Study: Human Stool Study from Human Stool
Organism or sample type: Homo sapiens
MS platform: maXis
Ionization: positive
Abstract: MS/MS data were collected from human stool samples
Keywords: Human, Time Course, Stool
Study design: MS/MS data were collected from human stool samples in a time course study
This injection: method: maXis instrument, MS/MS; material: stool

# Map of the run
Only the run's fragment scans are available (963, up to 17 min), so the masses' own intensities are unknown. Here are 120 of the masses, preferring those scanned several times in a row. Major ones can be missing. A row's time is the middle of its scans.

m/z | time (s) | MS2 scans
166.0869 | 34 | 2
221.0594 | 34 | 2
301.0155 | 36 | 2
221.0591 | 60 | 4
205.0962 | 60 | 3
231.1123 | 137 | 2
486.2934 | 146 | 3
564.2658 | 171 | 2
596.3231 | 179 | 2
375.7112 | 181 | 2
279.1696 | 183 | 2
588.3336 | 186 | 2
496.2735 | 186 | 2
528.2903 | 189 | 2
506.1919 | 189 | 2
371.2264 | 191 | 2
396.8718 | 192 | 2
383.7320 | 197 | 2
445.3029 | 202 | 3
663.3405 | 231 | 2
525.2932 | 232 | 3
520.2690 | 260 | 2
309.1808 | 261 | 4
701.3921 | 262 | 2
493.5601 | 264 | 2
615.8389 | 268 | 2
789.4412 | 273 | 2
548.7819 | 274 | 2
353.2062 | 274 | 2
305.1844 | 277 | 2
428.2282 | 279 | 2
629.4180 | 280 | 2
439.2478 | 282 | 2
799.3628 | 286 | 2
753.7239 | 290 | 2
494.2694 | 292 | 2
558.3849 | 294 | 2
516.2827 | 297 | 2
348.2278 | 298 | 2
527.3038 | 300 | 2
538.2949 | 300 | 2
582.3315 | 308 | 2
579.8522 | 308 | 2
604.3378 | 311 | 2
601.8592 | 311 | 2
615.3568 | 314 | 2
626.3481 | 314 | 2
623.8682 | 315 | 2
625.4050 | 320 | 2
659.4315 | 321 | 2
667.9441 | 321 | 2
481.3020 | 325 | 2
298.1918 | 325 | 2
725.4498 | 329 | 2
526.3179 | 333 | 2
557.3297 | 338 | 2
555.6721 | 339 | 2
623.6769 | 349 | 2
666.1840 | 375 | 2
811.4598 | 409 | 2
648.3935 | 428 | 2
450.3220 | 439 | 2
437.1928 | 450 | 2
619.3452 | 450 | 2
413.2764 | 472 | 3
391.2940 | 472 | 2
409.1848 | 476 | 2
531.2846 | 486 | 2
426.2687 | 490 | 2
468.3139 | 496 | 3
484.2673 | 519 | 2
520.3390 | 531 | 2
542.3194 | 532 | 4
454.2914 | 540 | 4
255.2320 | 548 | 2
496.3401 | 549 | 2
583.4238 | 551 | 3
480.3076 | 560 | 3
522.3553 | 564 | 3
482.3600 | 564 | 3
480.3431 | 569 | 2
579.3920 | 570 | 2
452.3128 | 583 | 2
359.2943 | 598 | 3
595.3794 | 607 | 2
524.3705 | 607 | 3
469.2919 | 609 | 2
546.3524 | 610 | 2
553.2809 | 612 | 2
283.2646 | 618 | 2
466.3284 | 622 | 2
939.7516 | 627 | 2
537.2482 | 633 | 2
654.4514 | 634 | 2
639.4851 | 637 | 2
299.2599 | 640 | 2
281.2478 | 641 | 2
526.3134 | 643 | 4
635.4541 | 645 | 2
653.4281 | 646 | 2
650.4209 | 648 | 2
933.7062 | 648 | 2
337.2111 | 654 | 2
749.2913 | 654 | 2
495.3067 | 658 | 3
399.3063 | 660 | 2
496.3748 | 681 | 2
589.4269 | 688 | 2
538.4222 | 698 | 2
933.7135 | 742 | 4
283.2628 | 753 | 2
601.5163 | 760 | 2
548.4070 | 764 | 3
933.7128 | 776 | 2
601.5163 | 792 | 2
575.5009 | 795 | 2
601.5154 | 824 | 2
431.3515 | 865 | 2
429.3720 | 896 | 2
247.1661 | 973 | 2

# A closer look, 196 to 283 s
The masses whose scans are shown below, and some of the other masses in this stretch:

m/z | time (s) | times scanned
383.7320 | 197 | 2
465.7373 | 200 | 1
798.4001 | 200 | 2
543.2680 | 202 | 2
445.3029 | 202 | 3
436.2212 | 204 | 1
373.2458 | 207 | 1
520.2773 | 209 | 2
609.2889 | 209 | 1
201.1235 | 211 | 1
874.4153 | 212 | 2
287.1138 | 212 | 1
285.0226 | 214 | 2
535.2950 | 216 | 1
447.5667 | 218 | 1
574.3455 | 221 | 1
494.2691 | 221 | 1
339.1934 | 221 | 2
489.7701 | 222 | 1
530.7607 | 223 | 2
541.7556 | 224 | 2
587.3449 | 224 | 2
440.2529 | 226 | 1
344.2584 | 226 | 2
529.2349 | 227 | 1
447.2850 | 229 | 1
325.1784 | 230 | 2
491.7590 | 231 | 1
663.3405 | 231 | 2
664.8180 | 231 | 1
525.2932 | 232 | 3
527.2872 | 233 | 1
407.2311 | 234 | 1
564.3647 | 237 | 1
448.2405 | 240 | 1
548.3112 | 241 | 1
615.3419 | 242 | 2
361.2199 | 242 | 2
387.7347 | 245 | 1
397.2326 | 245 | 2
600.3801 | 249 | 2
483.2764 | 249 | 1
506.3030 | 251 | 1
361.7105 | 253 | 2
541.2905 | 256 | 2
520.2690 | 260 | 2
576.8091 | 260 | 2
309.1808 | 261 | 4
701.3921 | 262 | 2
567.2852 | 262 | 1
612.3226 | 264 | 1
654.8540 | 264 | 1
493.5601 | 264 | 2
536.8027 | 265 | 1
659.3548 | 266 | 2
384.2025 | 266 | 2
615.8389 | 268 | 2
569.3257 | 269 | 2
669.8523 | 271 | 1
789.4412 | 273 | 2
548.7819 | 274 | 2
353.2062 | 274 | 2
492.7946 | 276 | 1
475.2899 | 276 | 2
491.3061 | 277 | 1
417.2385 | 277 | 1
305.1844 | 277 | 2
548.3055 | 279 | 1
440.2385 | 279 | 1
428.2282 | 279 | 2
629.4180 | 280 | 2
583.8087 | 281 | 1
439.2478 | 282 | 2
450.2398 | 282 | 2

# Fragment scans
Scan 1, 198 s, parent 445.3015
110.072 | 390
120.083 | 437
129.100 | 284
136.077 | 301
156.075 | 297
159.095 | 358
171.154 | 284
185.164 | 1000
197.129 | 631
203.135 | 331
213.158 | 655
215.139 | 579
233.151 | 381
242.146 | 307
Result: Likely formula C21H40N4O6 ([M+H]+, ion C21H41N4O6+). A better scan would help confirm this.
Peaks:
110.072 C5H8N3+
136.077 C8H10NO+
185.164 C10H21N2O+
197.129 C10H17N2O2+
215.139 C10H19N2O3+
233.151 C10H21N2O4+

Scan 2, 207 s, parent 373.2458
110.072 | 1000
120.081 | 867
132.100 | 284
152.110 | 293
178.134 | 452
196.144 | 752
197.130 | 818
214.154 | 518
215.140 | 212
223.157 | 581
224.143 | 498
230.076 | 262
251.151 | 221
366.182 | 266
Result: Likely formula C17H32N4O5 ([M+H]+, ion C17H33N4O5+). A better scan would help confirm this.
Peaks:
110.072 C5H8N3+
120.081 C8H10N+
178.134 C10H16N3+
196.144 C10H18N3O+
197.130 C10H17N2O2+
214.154 C10H20N3O2+
215.140 C10H19N2O3+
224.143 C16H18N+
230.076 C8H12N3O5+

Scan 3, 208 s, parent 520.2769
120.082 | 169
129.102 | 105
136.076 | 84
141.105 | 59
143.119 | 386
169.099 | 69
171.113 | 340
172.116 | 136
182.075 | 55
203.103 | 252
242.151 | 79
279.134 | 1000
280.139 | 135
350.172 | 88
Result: Best ion formula, uncertain: C25H38N5O7+.
Peaks:
120.082 C8H10N+
129.102 C6H13N2O+
136.076 C8H10NO+
143.119 C7H15N2O+
169.099 C8H13N2O2+
171.113 C8H15N2O2+
203.103 C8H15N2O4+
242.151 C11H20N3O3+
279.134 C14H19N2O4+

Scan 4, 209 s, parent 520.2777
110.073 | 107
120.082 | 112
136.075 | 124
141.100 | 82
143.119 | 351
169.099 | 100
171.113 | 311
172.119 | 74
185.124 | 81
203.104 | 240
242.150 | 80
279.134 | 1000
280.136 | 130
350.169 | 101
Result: Best ion formula, uncertain: C25H38N5O7+.
Peaks:
120.082 C8H10N+
136.075 C8H10NO+
143.119 C7H15N2O+
169.099 C8H13N2O2+
171.113 C8H15N2O2+
203.104 C8H15N2O4+
242.150 C11H20N3O3+

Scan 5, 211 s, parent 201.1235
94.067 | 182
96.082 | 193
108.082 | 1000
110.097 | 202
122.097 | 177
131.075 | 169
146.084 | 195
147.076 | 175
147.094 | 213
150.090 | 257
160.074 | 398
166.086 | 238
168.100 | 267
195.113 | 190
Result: Mass differences fit H2O + NH3 to 166.086. Fragments with one fitting formula: 108.082 C7H10N+, 96.082 C6H10N+, 94.067 C6H8N+.

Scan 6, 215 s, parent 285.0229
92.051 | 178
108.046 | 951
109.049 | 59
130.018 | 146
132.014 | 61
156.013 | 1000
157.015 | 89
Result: Likely Sulfachloropyridazine, Nc1ccc(S(=O)(=O)Nc2ccc(Cl)nn2)cc1 (C10H9ClN4O2S, [M+H]+). Class: Benzene and substituted derivatives.
Chance of each structure for C10H9ClN4O2S [M+H]+:
Sulfachloropyridazine, Nc1ccc(S(=O)(=O)Nc2ccc(Cl)nn2)cc1 (0.84)
Sulfaclozine, Nc1ccc(S(=O)(=O)Nc2cncc(Cl)n2)cc1 (0.06)
something else (0.10)
Peaks:
92.051 C6H6N+
130.018 C4H5ClN3+
132.014 C4H6NO2S+
156.013 C6H6NO2S+

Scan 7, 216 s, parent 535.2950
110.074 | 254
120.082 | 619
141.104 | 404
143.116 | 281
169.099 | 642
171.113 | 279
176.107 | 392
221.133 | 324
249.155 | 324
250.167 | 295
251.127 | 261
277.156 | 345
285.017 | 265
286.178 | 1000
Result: No annotation.

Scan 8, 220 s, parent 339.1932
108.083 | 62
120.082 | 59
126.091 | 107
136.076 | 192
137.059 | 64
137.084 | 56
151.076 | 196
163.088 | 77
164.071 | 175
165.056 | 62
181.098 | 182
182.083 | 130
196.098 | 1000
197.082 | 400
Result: Tentative formulas, best first: C17H27N2O5+, score 0.08.

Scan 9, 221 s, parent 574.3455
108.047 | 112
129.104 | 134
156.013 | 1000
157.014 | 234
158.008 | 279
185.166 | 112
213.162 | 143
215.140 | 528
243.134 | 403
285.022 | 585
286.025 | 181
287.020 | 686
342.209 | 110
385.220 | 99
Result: Unknown.

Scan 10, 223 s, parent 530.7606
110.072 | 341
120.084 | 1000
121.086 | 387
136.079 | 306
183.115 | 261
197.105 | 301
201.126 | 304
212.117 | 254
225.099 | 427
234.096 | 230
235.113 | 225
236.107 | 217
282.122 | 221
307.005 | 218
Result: No confident match or formula.

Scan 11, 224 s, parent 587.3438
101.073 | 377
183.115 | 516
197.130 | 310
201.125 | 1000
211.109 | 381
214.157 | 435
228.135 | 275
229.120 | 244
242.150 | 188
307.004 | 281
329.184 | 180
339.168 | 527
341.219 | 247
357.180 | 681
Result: Likely formula C26H46N6O9 ([M+H]+, ion C26H47N6O9+). Class: Carboxylic acids and derivatives.
Peaks:
101.073 C4H9N2O+
183.115 C9H15N2O2+
197.130 C10H17N2O2+
201.125 C9H17N2O3+
211.109 C10H15N2O3+
228.135 C10H18N3O3+
242.150 C11H20N3O3+
357.180 C15H25N4O6+

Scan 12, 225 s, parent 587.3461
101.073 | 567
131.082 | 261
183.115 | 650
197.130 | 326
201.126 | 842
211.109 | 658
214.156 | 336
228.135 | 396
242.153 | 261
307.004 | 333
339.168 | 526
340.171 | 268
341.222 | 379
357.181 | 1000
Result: Likely formula C26H46N6O9 ([M+H]+, ion C26H47N6O9+). Class: Carboxylic acids and derivatives. A better scan would help confirm this.
Peaks:
101.073 C4H9N2O+
131.082 C5H11N2O2+
183.115 C9H15N2O2+
197.130 C10H17N2O2+
211.109 C10H15N2O3+
214.156 C10H20N3O2+
228.135 C10H18N3O3+
340.171 C12H26N3O8+
357.181 C15H25N4O6+

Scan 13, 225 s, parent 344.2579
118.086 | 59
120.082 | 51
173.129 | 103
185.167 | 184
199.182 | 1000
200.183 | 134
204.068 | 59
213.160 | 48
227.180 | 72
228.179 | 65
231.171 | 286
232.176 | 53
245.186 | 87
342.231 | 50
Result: Best ion formula, uncertain: C17H34N3O4+. A better scan would help confirm this.
Peaks:
118.086 C5H12NO2+
120.082 C8H10N+
173.129 C8H17N2O2+
185.167 C10H21N2O+
199.182 C11H23N2O+
213.160 C11H21N2O2+
231.171 C11H23N2O3+
245.186 C12H25N2O3+ loss of C5H9NO

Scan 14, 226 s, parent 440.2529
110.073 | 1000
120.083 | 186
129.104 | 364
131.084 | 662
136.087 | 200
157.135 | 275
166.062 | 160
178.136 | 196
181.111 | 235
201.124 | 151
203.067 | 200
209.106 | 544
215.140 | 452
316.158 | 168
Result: Tentative formulas, best first: C25H34N3O4+, score 0.25.

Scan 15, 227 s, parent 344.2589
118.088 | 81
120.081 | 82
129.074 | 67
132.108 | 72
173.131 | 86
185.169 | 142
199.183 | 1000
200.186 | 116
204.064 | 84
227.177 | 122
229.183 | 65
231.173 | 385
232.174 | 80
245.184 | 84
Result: Best ion formula, uncertain: C22H34NO2+. Some main peaks are unassigned, so the spectrum may be mixed.

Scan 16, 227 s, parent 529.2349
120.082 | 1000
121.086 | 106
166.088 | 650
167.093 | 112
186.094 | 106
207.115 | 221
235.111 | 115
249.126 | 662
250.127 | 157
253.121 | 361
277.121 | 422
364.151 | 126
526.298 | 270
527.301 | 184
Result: Likely formula C26H32N4O8 ([M+H]+, ion C26H33N4O8+). Class: Polypeptides.
Chance of each structure for C26H32N4O8 [M+H]+:
NC(Cc1ccccc1)C(=O)NC(CCC(=O)O)C(=O)NC(CO)C(=O)NC(Cc1ccccc1)C(=O)O (in silico) (0.22)
something else (0.78)
Peaks:
120.082 C8H10N+
166.088 C9H12NO2+
207.115 C11H15N2O2+

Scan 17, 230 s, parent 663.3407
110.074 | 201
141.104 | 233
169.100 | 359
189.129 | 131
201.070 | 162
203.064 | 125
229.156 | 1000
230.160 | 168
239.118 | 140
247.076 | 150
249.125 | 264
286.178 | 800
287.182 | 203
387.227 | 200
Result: Best ion formula, uncertain: C31H47N6O10+. A better scan would help confirm this.
Chance of each structure for C31H46N6O10 [M+H]+:
CC(NC(=O)C1CCCN1C(=O)C(NC(=O)C(Cc1ccccc1)NC(=O)C(N)CCC(=O)O)C(C)O)C(=O)NC(C(=O)O)C(C)C (in silico) (0.12)
something else (0.88)
Peaks:
141.104 C7H13N2O+
169.100 C8H13N2O2+
189.129 C13H17O+
201.070 C16H9+
229.156 C11H21N2O3+
239.118 C15H15N2O+
249.125 C13H17N2O3+

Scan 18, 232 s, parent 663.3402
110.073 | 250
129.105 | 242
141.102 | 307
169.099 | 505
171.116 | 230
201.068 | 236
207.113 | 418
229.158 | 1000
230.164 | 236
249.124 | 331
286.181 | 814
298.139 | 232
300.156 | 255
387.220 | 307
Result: Likely formula C31H46N6O10 ([M+H]+, ion C31H47N6O10+). A better scan would help confirm this.
Chance of each structure for C31H46N6O10 [M+H]+:
CC(NC(=O)C1CCCN1C(=O)C(NC(=O)C(Cc1ccccc1)NC(=O)C(N)CCC(=O)O)C(C)O)C(=O)NC(C(=O)O)C(C)C (in silico) (0.12)
something else (0.88)
Peaks:
129.105 C6H13N2O+
141.102 C7H13N2O+
169.099 C8H13N2O2+
171.116 C13H15+
201.068 C11H9N2O2+
207.113 C11H15N2O2+
249.124 C13H17N2O3+
286.181 C18H24NO2+

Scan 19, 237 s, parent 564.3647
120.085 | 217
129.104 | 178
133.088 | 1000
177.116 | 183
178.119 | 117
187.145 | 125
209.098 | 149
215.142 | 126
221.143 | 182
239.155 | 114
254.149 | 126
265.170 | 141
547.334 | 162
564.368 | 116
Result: Tentatively dodecaethylene glycol, OCCOCCOCCOCCOCCOCCOCCOCCOCCOCCOCCOCCO (C24H50O13, [M+NH4]+). A better scan would help confirm this.
Chance of each structure for C24H50O13 [M+NH4]+:
dodecaethylene glycol, OCCOCCOCCOCCOCCOCCOCCOCCOCCOCCOCCOCCO (0.67)
COC(COCCOCCOCCOCCOCCOCCOCCOCCOCCOCCO)OC (0.03)
OCCOCCOCCOCCOCCOCCCCOCCOCCOCCOCCOCCOO (0.03)
something else (0.27)
Peaks:
133.088 C6H13O3+
209.098 C15H13O+
215.142 C15H19O+
547.334 C24H51O13+ loss of NH3
564.368 C24H54NO13+ (precursor)

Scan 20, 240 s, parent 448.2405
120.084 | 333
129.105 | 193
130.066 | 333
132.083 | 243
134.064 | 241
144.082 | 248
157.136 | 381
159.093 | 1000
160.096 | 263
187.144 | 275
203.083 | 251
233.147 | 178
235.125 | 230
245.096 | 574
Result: No annotation.

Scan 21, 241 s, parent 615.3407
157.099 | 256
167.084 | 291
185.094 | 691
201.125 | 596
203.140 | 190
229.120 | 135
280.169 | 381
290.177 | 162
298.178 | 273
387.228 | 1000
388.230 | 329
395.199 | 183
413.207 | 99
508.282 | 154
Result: Likely formula C27H46N6O10 ([M+H]+, ion C27H47N6O10+).
Peaks:
157.099 C7H13N2O2+
167.084 C8H11N2O2+
185.094 C8H13N2O3+
201.125 C9H17N2O3+
203.140 C9H19N2O3+
290.177 C17H24NO3+
395.199 C16H31N2O9+
413.207 C18H29N4O7+
508.282 C24H38N5O7+

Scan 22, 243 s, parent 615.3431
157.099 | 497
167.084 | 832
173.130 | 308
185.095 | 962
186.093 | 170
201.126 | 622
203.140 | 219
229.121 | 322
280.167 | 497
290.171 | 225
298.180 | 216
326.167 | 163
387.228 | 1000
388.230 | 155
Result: Likely formula C27H46N6O10 ([M+H]+, ion C27H47N6O10+).
Peaks:
157.099 C7H13N2O2+
167.084 C8H11N2O2+
173.130 C8H17N2O2+
186.093 C12H12NO+
203.140 C9H19N2O3+
280.167 C14H22N3O3+
290.171 C12H24N3O5+

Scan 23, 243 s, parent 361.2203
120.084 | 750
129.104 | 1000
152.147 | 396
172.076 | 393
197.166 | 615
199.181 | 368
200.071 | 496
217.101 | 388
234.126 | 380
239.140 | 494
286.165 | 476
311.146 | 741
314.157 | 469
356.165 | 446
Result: Not annotated.

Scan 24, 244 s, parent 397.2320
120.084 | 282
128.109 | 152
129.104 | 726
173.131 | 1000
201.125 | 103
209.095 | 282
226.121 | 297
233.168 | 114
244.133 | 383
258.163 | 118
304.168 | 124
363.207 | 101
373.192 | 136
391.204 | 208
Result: Fragments with one fitting formula: 129.104 C6H13N2O+.

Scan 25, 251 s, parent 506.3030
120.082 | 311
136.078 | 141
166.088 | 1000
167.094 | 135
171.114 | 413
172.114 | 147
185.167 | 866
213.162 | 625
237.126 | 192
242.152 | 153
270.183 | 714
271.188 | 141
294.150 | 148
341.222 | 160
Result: Likely formula C25H39N5O6 ([M+H]+, ion C25H40N5O6+). A better scan would help confirm this.
Peaks:
120.082 C8H10N+
166.088 C9H12NO2+
171.114 C8H15N2O2+
172.114 C12H14N+
185.167 C10H21N2O+
213.162 C11H21N2O2+
270.183 C13H24N3O3+

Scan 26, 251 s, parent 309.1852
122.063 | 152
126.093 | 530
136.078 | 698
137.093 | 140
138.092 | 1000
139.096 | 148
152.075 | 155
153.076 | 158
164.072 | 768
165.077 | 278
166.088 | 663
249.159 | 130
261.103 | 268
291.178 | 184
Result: Mass differences fit H2O to 291.178.

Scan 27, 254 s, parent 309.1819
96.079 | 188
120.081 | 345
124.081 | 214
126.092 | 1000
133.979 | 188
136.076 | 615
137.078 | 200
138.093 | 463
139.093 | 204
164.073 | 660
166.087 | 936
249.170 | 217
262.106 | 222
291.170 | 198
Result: Best ion formula, uncertain: C16H25N2O4+.
Peaks:
120.081 C8H10N+
126.092 C7H12NO+
136.076 C8H10NO+
138.093 C8H12NO+
164.073 C9H10NO2+
166.087 C9H12NO2+
291.170 C16H23N2O3+ loss of H2O

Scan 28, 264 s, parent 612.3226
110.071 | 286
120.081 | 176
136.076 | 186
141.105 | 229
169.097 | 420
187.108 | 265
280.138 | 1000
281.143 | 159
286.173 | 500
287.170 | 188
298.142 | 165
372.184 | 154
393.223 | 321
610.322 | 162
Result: Fragments with one fitting formula: 141.105 C7H13N2O+.

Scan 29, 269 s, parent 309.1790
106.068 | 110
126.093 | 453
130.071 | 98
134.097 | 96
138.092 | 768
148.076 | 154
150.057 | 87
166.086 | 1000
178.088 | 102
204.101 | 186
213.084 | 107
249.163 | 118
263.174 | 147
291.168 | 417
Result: Best ion formula, uncertain: C16H25N2O4+. A better scan would help confirm this.
Peaks:
126.093 C7H12NO+
134.097 C9H12N+
138.092 C8H12NO+
148.076 C9H10NO+
166.086 C9H12NO2+
178.088 C10H12NO2+
204.101 C12H14NO2+
249.163 C14H21N2O2+ loss of C2H4O2
263.174 C15H23N2O2+ loss of CH2O2

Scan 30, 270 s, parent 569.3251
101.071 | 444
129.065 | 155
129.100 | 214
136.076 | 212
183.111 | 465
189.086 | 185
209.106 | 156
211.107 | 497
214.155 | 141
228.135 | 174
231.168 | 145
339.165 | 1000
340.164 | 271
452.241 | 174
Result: Likely formula C26H44N6O8 ([M+H]+, ion C26H45N6O8+). A better scan would help confirm this.
Chance of each structure for C26H44N6O8 [M+H]+:
CCC(C)C(NC(=O)C(CCC(N)=O)NC(=O)C(NC(=O)C1CCC(=O)N1)C(C)C)C(=O)NC(C(=O)O)C(C)C (in silico) (0.07)
CC(C)CC(NC(=O)C(CCC(N)=O)NC(=O)C(NC(=O)C1CCC(=O)N1)C(C)C)C(=O)NC(C(=O)O)C(C)C (in silico) (0.03)
something else (0.90)
Peaks:
101.071 C4H9N2O+
136.076 C8H10NO+
214.155 C10H20N3O2+
228.135 C10H18N3O3+
340.164 C14H22N5O5+
452.241 C22H34N3O7+

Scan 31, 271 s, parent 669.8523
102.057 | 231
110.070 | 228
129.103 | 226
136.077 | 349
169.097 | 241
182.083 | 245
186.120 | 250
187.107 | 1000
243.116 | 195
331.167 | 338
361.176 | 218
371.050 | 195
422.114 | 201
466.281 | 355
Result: Fragments with one fitting formula: 102.057 C4H8NO2+.

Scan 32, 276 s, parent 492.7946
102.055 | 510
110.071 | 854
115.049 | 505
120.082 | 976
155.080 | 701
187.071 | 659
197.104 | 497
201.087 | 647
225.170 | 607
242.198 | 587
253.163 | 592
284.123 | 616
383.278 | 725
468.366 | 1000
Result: Fragments with one fitting formula: 115.049 C4H7N2O2+, 102.055 C4H8NO2+.

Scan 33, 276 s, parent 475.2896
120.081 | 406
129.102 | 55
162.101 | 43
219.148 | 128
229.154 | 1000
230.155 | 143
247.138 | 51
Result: Likely formula C25H38N4O5 ([M+H]+, ion C25H39N4O5+).
Chance of each structure for C25H38N4O5 [M+H]+:
CCC(C)C(NC(=O)C1CCCN1C(=O)C(Cc1ccccc1)NC(=O)C(N)C(C)C)C(=O)O (in silico) (0.12)
CC(C)CC(NC(=O)C1CCCN1C(=O)C(Cc1ccccc1)NC(=O)C(N)C(C)C)C(=O)O (in silico) (0.05)
something else (0.83)
Peaks:
120.081 C8H10N+
129.102 C6H13N2O+
229.154 C11H21N2O3+

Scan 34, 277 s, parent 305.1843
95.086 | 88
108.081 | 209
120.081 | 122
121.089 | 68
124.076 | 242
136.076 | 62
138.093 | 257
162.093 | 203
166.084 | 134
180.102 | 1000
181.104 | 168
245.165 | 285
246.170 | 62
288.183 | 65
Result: Ion formula C17H25N2O3+; adduct and structure open.
Peaks:
95.086 C7H11+
108.081 C7H10N+
120.081 C8H10N+
124.076 C7H10NO+
136.076 C8H10NO+
138.093 C8H12NO+
162.093 C10H12NO+
180.102 C10H14NO2+
245.165 C15H21N2O+ loss of C2H4O2

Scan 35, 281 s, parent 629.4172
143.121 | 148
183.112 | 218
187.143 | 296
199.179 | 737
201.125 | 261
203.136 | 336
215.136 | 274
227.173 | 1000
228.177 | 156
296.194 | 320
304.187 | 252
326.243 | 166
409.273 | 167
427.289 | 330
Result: Likely formula C30H56N6O8 ([M+H]+, ion C30H57N6O8+).
Peaks:
183.112 C9H15N2O2+
201.125 C9H17N2O3+
296.194 C10H26N5O5+
304.187 C13H26N3O5+

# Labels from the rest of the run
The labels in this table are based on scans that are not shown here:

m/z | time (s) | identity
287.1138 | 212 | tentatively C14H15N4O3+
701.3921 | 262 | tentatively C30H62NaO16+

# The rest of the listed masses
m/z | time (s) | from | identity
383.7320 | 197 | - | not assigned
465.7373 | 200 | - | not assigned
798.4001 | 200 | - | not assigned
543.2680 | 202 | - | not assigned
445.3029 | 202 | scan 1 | probably C21H40N4O6 [M+H]+
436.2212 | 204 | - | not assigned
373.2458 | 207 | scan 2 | probably C17H32N4O5 [M+H]+
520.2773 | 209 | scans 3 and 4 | tentatively C25H38N5O7+
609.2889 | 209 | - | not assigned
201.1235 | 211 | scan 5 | not assigned
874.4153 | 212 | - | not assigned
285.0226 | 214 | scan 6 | likely Sulfachloropyridazine, C10H9ClN4O2S [M+H]+, often an added standard
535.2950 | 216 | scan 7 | not assigned
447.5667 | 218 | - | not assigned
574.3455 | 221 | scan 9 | not assigned
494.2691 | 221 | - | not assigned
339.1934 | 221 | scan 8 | not assigned
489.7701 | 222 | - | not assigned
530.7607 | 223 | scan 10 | not assigned
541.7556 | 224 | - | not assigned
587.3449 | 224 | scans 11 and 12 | probably C26H46N6O9 [M+H]+
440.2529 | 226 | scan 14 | not assigned
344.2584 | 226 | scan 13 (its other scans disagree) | tentatively C17H34N3O4+
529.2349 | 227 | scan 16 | probably C26H32N4O8 [M+H]+
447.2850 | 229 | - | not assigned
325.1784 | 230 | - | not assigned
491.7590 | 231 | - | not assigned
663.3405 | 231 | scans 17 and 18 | probably C31H46N6O10 [M+H]+
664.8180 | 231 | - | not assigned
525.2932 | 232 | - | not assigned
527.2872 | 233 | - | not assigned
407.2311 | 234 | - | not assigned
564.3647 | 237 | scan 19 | tentatively dodecaethylene glycol, C24H50O13 [M+NH4]+, usually a lab contaminant
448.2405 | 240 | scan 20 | not assigned
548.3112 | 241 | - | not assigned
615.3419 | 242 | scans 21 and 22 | probably C27H46N6O10 [M+H]+
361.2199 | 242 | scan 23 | not assigned
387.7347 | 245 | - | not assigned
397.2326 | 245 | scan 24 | not assigned
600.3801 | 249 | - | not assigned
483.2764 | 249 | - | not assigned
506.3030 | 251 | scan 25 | probably C25H39N5O6 [M+H]+
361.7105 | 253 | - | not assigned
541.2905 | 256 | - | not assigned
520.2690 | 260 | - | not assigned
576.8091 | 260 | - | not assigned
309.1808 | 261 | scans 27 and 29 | tentatively C16H25N2O4+
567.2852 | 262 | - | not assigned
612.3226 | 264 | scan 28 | not assigned
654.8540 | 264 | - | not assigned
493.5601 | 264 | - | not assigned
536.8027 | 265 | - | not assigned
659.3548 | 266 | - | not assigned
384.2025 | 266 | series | probably a PEG-type polymer or detergent, one of a series with steps of C2H4O
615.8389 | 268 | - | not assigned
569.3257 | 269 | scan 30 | probably C26H44N6O8 [M+H]+
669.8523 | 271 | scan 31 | not assigned
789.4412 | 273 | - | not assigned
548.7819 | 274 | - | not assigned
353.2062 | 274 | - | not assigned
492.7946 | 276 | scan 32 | not assigned
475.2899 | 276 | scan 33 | probably C25H38N4O5 [M+H]+
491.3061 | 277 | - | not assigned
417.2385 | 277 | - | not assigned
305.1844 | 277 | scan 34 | C17H25N2O3+
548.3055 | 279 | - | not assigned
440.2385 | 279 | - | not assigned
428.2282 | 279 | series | probably a PEG-type polymer or detergent, one of a series with steps of C2H4O
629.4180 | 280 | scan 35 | probably C30H56N6O8 [M+H]+
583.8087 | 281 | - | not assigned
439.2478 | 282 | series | probably a PEG-type polymer or detergent, one of a series with steps of C2H4O
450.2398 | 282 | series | probably a PEG-type polymer or detergent, one of a series with steps of C2H4O